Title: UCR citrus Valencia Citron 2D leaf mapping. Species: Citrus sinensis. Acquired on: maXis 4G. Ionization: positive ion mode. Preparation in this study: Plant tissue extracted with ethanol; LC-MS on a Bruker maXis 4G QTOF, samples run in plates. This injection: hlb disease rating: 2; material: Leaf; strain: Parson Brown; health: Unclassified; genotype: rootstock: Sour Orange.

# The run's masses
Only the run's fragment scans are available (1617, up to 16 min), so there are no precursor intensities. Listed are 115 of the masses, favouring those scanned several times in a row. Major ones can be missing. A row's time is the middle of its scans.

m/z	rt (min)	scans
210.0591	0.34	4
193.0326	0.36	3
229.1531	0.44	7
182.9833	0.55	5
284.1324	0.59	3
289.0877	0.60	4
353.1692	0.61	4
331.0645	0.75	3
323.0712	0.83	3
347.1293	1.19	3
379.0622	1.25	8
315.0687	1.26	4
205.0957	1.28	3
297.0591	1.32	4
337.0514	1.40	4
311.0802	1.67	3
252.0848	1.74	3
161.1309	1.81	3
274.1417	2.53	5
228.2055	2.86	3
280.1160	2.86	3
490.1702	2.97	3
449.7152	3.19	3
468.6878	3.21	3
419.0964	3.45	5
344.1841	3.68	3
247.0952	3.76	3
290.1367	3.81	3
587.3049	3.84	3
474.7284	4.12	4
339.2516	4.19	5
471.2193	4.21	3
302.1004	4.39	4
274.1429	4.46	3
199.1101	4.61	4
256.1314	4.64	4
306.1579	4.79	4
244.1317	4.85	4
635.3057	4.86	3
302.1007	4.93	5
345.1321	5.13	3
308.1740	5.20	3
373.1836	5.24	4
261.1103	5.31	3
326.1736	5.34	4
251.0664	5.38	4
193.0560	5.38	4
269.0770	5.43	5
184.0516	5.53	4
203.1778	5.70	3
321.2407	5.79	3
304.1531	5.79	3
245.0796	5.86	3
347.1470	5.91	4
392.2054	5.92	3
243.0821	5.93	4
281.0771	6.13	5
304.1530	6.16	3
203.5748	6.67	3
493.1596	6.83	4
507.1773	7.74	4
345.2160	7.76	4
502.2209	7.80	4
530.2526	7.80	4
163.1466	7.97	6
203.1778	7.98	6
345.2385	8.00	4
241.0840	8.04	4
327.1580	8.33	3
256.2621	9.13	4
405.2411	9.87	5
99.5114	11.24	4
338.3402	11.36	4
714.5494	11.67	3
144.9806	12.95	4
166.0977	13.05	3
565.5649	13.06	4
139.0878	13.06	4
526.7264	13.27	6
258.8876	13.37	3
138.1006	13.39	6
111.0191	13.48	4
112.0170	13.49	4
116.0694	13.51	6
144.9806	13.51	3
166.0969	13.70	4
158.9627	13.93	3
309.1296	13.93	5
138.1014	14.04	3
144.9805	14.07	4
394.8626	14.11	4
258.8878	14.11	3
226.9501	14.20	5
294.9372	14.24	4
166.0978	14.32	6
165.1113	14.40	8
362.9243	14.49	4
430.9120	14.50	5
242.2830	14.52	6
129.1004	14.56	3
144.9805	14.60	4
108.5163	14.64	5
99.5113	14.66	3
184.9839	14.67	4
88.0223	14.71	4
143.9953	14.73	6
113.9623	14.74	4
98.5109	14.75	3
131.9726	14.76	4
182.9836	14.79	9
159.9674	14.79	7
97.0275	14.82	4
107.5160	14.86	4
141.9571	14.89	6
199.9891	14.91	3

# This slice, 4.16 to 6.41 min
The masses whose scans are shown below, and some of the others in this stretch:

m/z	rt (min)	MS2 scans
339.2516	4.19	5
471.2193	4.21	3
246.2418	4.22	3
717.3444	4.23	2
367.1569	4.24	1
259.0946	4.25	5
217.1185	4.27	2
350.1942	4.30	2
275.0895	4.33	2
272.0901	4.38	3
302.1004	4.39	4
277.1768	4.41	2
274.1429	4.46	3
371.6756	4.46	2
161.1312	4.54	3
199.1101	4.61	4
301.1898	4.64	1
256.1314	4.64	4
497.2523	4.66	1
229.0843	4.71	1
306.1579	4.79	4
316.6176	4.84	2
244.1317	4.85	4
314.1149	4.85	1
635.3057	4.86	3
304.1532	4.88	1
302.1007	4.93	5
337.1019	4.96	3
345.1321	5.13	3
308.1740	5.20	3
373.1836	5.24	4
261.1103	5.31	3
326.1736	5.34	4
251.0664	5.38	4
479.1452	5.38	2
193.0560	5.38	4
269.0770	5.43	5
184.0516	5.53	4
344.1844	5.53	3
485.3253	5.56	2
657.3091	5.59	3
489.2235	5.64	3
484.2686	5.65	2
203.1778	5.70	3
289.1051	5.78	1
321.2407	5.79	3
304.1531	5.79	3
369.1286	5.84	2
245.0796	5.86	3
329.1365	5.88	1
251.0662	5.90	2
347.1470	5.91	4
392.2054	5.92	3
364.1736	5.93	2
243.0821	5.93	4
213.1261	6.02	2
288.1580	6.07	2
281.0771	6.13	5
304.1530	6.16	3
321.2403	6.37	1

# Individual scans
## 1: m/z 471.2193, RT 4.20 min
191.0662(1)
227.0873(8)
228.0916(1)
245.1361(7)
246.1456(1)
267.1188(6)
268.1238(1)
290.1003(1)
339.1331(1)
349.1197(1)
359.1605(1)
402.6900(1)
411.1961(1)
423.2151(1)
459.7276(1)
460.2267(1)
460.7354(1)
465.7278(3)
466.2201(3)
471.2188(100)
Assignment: Best ion formula, uncertain: C21H36NaO10+. (p = 0.68).
Peaks:
- 471.2188: C21H36NaO10+ (precursor)
- 411.1961: C19H32NaO8+ loss of C2H4O2
- 267.1188: C12H20NaO5+
- 191.0662: C9H12NaO3+
Chance of each structure for C21H36O10 [M+Na]+:
- CC(O)COC(=O)CCCCC(=O)OCC(C)OC(=O)CCCCC(=O)OCC(C)O (in silico): 0.08
- CC(COC(=O)CCCCC(=O)OCCCO)OC(=O)CCCCC(=O)OCCCO (in silico): 0.04
- other: 0.88

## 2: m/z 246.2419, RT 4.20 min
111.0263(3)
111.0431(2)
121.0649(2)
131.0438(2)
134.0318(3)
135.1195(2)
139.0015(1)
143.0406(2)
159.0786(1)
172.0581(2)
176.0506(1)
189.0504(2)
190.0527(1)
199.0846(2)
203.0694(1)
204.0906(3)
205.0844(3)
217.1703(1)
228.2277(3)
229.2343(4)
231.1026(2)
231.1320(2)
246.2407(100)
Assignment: Best ion formula, uncertain: C14H32NO2+. This scan alone may not settle the call.

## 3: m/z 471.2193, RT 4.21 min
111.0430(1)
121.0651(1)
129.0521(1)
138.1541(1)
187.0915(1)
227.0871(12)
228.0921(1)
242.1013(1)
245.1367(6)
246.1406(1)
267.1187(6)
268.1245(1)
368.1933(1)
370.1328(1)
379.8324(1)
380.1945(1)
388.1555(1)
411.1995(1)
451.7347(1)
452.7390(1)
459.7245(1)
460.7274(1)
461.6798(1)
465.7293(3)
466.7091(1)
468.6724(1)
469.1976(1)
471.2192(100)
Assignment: Best ion formula, uncertain: C21H36NaO10+. (p = 0.68).
Peaks:
- 471.2192: C21H36NaO10+ (precursor)
- 411.1995: C19H32NaO8+ loss of C2H4O2
- 267.1187: C12H20NaO5+
- 129.0521: C4H10NaO3+
- 121.0651: C8H9O+
Chance of each structure for C21H36O10 [M+Na]+:
- CC(O)COC(=O)CCCCC(=O)OCC(C)OC(=O)CCCCC(=O)OCC(C)O (in silico): 0.08
- CC(COC(=O)CCCCC(=O)OCCCO)OC(=O)CCCCC(=O)OCCCO (in silico): 0.04
- other: 0.88

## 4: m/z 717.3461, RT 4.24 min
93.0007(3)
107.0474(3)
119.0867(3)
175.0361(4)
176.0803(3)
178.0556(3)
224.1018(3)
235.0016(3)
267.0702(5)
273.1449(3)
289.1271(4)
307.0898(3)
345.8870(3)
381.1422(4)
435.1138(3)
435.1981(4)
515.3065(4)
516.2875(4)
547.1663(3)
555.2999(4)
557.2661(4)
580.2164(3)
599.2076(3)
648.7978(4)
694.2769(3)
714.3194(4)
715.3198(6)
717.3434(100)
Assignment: Best ion formula, uncertain: C36H54NaO13+. (p = 0.58).
Peaks:
- 717.3434: C36H54NaO13+ (precursor)
- 515.3065: C23H47O12+
- 273.1449: C15H22NaO3+
- 175.0361: C8H8NaO3+
- 119.0867: C9H11+
- 107.0474: C5H8NaO+

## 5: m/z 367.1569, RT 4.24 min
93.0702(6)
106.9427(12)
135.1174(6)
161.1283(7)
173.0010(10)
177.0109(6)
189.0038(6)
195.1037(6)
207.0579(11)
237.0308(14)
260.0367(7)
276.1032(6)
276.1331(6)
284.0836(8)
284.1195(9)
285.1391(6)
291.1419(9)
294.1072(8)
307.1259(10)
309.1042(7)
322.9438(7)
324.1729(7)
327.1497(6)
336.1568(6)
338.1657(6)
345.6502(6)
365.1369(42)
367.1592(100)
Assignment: Fragments with one fitting formula: 135.1174 C10H15+, 93.0702 C7H9+.

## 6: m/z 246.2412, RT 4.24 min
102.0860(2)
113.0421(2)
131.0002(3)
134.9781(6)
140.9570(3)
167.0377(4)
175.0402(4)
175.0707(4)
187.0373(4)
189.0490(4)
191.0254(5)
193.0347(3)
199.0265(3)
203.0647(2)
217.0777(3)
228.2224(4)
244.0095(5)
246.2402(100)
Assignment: Best ion formula, uncertain: C14H32NO2+. This scan alone may not settle the call.

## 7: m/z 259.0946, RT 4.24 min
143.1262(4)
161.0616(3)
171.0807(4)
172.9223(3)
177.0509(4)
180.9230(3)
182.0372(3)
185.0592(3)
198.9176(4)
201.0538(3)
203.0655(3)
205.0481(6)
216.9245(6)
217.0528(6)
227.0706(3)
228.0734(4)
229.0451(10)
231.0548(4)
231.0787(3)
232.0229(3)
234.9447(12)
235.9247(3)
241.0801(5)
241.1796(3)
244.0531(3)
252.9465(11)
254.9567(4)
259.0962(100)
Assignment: The ion is C15H15O4+. This scan alone may not settle the call.

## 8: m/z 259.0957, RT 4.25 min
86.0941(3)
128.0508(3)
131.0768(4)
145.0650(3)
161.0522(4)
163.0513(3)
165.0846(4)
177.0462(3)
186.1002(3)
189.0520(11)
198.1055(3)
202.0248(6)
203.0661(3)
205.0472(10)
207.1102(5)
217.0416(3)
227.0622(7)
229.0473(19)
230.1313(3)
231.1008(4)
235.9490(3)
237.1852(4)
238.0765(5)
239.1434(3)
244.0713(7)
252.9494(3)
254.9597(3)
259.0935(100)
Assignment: Best ion formula, uncertain: C15H15O4+.

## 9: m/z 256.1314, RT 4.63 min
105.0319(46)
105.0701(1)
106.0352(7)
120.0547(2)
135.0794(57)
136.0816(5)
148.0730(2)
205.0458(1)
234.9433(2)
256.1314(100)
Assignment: The ion is C16H18NO2+. This scan alone may not settle the call. (p = 0.95).
Peaks:
- 256.1314: C16H18NO2+ (precursor)
- 135.0794: C9H11O+

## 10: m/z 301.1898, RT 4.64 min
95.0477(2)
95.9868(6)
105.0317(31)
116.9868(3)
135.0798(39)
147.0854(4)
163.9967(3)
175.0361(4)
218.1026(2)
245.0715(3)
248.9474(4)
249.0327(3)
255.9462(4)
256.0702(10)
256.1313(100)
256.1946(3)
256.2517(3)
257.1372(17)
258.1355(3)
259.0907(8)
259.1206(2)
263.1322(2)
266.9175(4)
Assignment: Likely formula C18H24N2O2 ([M+H]+, ion C18H25N2O2+). This scan alone may not settle the call. (p = 0.81).
Peaks:
- 256.1313: C16H18NO2+ loss of C2H7N
- 135.0798: C9H11O+
Chance of each structure for C18H24N2O2 [M+H]+:
- N-[4-[5-[(dimethylamino)methyl]furan-2-yl]butyl]benzamide, CN(C)Cc1ccc(CCCCNC(=O)c2ccccc2)o1: 0.32
- other: 0.68

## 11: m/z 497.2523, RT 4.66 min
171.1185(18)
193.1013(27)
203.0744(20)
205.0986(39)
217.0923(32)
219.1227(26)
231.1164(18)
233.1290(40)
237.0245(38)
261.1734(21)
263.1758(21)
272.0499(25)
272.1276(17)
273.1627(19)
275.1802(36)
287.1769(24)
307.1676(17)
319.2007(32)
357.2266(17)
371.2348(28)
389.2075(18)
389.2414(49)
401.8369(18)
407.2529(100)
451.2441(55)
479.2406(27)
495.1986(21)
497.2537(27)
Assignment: Best ion formula, uncertain: C29H37O7+. This scan alone may not settle the call. Much of the strong signal is not assigned to this ion.

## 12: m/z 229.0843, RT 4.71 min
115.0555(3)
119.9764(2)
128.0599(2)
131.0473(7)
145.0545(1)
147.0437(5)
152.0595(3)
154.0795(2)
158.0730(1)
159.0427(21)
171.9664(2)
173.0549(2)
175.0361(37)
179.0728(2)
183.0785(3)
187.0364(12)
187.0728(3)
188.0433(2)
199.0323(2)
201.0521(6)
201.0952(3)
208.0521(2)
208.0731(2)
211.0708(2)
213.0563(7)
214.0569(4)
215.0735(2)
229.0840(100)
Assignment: The ion is C14H13O3+. This scan alone may not settle the call.

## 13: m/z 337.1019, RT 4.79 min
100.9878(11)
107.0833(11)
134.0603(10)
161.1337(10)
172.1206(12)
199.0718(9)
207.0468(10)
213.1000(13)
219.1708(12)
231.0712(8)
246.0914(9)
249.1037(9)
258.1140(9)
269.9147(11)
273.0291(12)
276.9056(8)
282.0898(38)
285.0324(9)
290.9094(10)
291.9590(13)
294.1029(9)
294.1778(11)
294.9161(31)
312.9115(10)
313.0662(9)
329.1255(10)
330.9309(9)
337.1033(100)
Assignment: Best ion formula, uncertain: C18H18NaO5+. Another ion of the same compound would help confirm this.

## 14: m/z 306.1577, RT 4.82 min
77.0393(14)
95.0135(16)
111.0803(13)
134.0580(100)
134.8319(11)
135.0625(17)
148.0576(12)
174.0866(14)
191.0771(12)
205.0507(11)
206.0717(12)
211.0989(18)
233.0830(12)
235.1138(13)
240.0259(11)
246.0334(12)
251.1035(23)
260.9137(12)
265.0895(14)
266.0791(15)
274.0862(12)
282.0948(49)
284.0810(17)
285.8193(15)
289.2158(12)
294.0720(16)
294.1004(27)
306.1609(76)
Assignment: The ion is C19H20N3O+. This scan alone may not settle the call. Much of the strong signal is not assigned to this ion.

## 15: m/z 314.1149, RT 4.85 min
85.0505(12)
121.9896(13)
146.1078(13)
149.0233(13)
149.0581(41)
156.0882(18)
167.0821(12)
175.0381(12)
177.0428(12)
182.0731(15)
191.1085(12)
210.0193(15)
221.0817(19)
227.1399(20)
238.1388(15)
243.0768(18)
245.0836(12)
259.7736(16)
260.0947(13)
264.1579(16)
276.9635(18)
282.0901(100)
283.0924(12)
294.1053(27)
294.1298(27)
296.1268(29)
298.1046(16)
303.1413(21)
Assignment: Neutral losses: CH4O to 282.0901, C5H8O4 to 182.0731.

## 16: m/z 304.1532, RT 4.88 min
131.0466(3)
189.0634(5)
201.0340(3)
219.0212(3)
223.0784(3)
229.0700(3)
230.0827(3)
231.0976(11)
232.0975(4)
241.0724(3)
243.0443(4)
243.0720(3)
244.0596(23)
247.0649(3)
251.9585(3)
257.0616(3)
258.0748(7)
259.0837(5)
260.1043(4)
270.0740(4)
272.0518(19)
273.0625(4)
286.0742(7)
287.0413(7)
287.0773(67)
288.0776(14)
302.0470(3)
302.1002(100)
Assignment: Best ion formula, uncertain: C17H22NO4+. This scan alone may not settle the call. Much of the strong signal is not assigned to this ion.

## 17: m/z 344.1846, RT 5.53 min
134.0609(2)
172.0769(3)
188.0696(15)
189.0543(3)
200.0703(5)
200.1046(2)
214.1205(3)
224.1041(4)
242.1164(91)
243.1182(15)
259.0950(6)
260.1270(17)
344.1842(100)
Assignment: The ion is C20H26NO4+. (p = 1.00). Class: Quinolines and derivatives.
Peaks:
- 344.1842: C20H26NO4+ (precursor)
- 260.1270: C15H18NO3+ loss of C5H8O
- 259.0950: C15H15O4+ loss of C5H11N
- 242.1164: C15H16NO2+
- 200.0703: C12H10NO2+
- 188.0696: C11H10NO2+

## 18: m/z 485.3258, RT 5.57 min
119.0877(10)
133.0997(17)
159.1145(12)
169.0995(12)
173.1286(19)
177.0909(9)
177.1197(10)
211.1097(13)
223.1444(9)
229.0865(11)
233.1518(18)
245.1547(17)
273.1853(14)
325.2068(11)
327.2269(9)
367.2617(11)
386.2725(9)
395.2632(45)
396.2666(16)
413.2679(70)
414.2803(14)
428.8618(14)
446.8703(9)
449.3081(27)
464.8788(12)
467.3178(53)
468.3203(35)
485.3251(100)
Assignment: The ion is C30H45O5+. (p = 0.96).
Peaks:
- 485.3251: C30H45O5+ (precursor)
- 467.3178: C30H43O4+ loss of H2O
- 449.3081: C30H41O3+ loss of 2 H2O
- 413.2679: C26H37O4+ loss of C4H8O
- 367.2617: C25H35O2+
- 273.1853: C18H25O2+
- 245.1547: C16H21O2+
- 233.1518: C15H21O2+
- 229.0865: C14H13O3+
- 211.1097: C15H15O+
- 177.0909: C11H13O2+
- 169.0995: C13H13+
- 133.0997: C10H13+

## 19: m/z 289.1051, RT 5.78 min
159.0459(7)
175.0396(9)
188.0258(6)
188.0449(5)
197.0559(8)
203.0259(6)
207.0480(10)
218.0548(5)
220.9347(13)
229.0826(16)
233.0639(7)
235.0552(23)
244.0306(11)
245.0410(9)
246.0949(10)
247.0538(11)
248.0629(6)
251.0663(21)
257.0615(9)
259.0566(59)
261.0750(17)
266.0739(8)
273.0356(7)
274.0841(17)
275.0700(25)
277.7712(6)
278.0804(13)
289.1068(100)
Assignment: Neutral losses: C2H4 to 261.0750, C2H4O2 to 229.0826.

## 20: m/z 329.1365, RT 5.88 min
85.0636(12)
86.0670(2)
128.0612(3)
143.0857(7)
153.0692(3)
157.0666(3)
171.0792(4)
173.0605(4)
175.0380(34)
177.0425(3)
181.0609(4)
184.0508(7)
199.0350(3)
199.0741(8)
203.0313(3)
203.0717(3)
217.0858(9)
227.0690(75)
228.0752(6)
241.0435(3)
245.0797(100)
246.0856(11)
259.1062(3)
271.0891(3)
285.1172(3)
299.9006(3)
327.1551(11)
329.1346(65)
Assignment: The ion is C19H21O5+. (p = 1.00). Class: Coumarins and derivatives.
Peaks:
- 329.1346: C19H21O5+ (precursor)
- 245.0797: C14H13O4+ loss of C5H8O
- 227.0690: C14H11O3+
- 217.0858: C13H13O3+
- 199.0741: C13H11O2+
- 175.0380: C10H7O3+
- 173.0605: C11H9O2+
- 171.0792: C12H11O+
- 143.0857: C11H11+
- 85.0636: C5H9O+
Chance of each structure for C19H22O6 [M+H-H2O]+:
- CC(C)CC(=O)OC1C(O)c2c(ccc3ccc(=O)oc23)OC1(C)C: 0.13
- other: 0.87

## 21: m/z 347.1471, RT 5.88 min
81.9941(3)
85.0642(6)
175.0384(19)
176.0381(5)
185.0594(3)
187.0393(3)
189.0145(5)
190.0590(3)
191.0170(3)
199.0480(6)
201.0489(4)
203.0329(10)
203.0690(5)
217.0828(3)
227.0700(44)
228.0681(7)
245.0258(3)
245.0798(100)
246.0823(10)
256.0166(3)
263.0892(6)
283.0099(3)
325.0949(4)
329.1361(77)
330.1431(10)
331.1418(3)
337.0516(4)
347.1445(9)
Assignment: Likely formula C19H22O6 ([M+H]+, ion C19H23O6+). (p = 0.97). Class: Coumarins and derivatives.
Peaks:
- 347.1445: C19H23O6+ (precursor)
- 329.1361: C19H21O5+ loss of H2O
- 263.0892: C14H15O5+ loss of C5H8O
- 245.0798: C14H13O4+
- 227.0700: C14H11O3+
- 203.0690: C12H11O3+
- 203.0329: C11H7O4+
- 175.0384: C10H7O3+
- 85.0642: C5H9O+
Chance of each structure for C19H22O6 [M+H]+:
- CC(C)CC(=O)OC1C(O)c2c(ccc3ccc(=O)oc23)OC1(C)C: 0.47
- CCC(C)C(=O)OC1C(O)c2c(ccc3ccc(=O)oc23)OC1(C)C: 0.08
- CC(C)CC(=O)OC1c2c(ccc3ccc(=O)oc23)OC(C)(C)C1O: 0.03
- other: 0.42

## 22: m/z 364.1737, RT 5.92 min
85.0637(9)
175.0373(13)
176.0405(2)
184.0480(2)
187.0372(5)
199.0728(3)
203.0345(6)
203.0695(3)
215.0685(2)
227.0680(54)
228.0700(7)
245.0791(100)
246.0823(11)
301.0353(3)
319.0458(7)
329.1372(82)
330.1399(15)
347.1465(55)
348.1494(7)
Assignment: Elutes with scan 21, and the two masses fit one molecule, C19H22O6, as [M+H]+ there and [M+NH4]+ here. Tentatively CC(C)CC(=O)OC1C(O)c2c(ccc3ccc(=O)oc23)OC1(C)C or a related isomer (C19H22O6, [M+NH4]+). (p = 0.51). Class: Coumarins and derivatives.
Peaks:
- 347.1465: C19H23O6+ loss of NH3
- 329.1372: C19H21O5+ loss of H2O + NH3
- 245.0791: C14H13O4+
- 203.0345: C11H7O4+
- 187.0372: C11H7O3+
- 175.0373: C10H7O3+
- 85.0637: C5H9O+
Chance of each structure for C19H22O6 [M+NH4]+:
- CC(C)CC(=O)OC1C(O)c2c(ccc3ccc(=O)oc23)OC1(C)C: 0.34
- CC(C)CC(=O)OC1c2c(ccc3ccc(=O)oc23)OC(C)(C)C1O: 0.08
- CCC(C)C(=O)OC1C(O)c2c(ccc3ccc(=O)oc23)OC1(C)C: 0.06
- CCC(C)C(=O)OC1c2c(ccc3ccc(=O)oc23)OC(C)(C)C1O: 0.03
- other: 0.49

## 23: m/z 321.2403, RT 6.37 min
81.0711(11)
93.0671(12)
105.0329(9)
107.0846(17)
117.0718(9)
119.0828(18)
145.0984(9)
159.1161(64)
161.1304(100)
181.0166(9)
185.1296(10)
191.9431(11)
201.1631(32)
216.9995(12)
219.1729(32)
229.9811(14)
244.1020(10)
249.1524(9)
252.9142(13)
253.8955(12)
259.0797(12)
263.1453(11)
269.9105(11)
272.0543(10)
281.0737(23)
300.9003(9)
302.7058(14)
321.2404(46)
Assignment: The ion is C20H33O3+. This scan alone may not settle the call. Much of the strong signal is not assigned to this ion.

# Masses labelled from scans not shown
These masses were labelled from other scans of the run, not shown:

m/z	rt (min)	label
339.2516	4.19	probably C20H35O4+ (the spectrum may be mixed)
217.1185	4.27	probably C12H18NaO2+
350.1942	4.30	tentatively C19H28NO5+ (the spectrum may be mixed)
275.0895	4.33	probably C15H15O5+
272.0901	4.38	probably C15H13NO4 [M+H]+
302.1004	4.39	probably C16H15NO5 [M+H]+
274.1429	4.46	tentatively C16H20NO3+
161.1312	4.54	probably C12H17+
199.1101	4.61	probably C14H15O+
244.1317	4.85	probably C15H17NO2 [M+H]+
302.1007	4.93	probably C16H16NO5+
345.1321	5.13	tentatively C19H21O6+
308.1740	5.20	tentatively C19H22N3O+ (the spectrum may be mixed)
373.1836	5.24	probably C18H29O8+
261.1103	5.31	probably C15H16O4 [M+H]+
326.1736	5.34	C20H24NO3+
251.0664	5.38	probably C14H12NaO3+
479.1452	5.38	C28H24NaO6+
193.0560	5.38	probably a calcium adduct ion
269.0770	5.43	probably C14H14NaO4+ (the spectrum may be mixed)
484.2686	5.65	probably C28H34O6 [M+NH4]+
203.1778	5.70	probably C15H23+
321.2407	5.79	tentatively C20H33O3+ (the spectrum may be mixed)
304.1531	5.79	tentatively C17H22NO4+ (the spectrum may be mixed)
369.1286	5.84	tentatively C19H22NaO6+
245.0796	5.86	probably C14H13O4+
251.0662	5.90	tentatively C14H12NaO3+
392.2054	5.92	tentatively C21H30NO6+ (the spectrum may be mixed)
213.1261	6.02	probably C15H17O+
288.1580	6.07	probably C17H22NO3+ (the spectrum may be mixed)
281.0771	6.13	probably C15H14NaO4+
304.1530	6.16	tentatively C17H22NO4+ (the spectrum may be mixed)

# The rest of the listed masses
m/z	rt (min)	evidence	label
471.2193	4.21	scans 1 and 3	tentatively C21H36NaO10+
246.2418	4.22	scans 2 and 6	tentatively C14H32NO2+
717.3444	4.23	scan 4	tentatively C36H54NaO13+
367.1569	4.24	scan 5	not assigned
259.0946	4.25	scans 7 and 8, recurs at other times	probably C15H15O4+ (perhaps background, or a peak's tail)
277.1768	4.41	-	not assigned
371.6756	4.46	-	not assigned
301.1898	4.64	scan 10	probably C18H24N2O2 [M+H]+
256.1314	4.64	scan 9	probably C16H18NO2+
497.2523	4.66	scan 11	tentatively C29H37O7+ (the spectrum may be mixed)
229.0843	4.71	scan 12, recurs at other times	probably C14H13O3+ (perhaps background, or a peak's tail)
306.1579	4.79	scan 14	probably C19H20N3O+ (the spectrum may be mixed)
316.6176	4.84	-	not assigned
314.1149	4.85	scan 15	not assigned
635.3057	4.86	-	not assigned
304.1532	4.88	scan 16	tentatively C17H22NO4+ (the spectrum may be mixed)
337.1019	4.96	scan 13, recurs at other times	tentatively C18H18NaO5+ (perhaps background, or a peak's tail)
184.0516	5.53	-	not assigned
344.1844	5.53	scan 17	C20H26NO4+
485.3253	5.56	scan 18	C30H45O5+
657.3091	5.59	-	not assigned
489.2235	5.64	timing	probably [M+Na]+ of the molecule that gives 484.2686 (C28H34O6)
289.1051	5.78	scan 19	not assigned
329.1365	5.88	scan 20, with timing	probably [M+H-H2O]+ of the molecule that gives 364.1736 (C19H22O6)
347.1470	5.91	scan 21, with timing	probably [M+H]+ of the molecule that gives 364.1736 (C19H22O6)
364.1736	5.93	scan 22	tentatively CC(C)CC(=O)OC1C(O)c2c(ccc3ccc(=O)oc23)OC1(C)C or an isomer, C19H22O6 [M+NH4]+
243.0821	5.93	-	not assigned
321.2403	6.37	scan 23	probably C20H33O3+ (the spectrum may be mixed)

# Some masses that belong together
- At 5.65 min, 2 masses probably come from one molecule, C28H34O6: 484.2686 [M+NH4]+ and 489.2235 [M+Na]+.
- At 5.93 min, 3 masses probably come from one molecule, tentatively CC(C)CC(=O)OC1C(O)c2c(ccc3ccc(=O)oc23)OC1(C)C or an isomer (C19H22O6): 364.1736 [M+NH4]+, 347.1470 [M+H]+ and 329.1365 [M+H-H2O]+.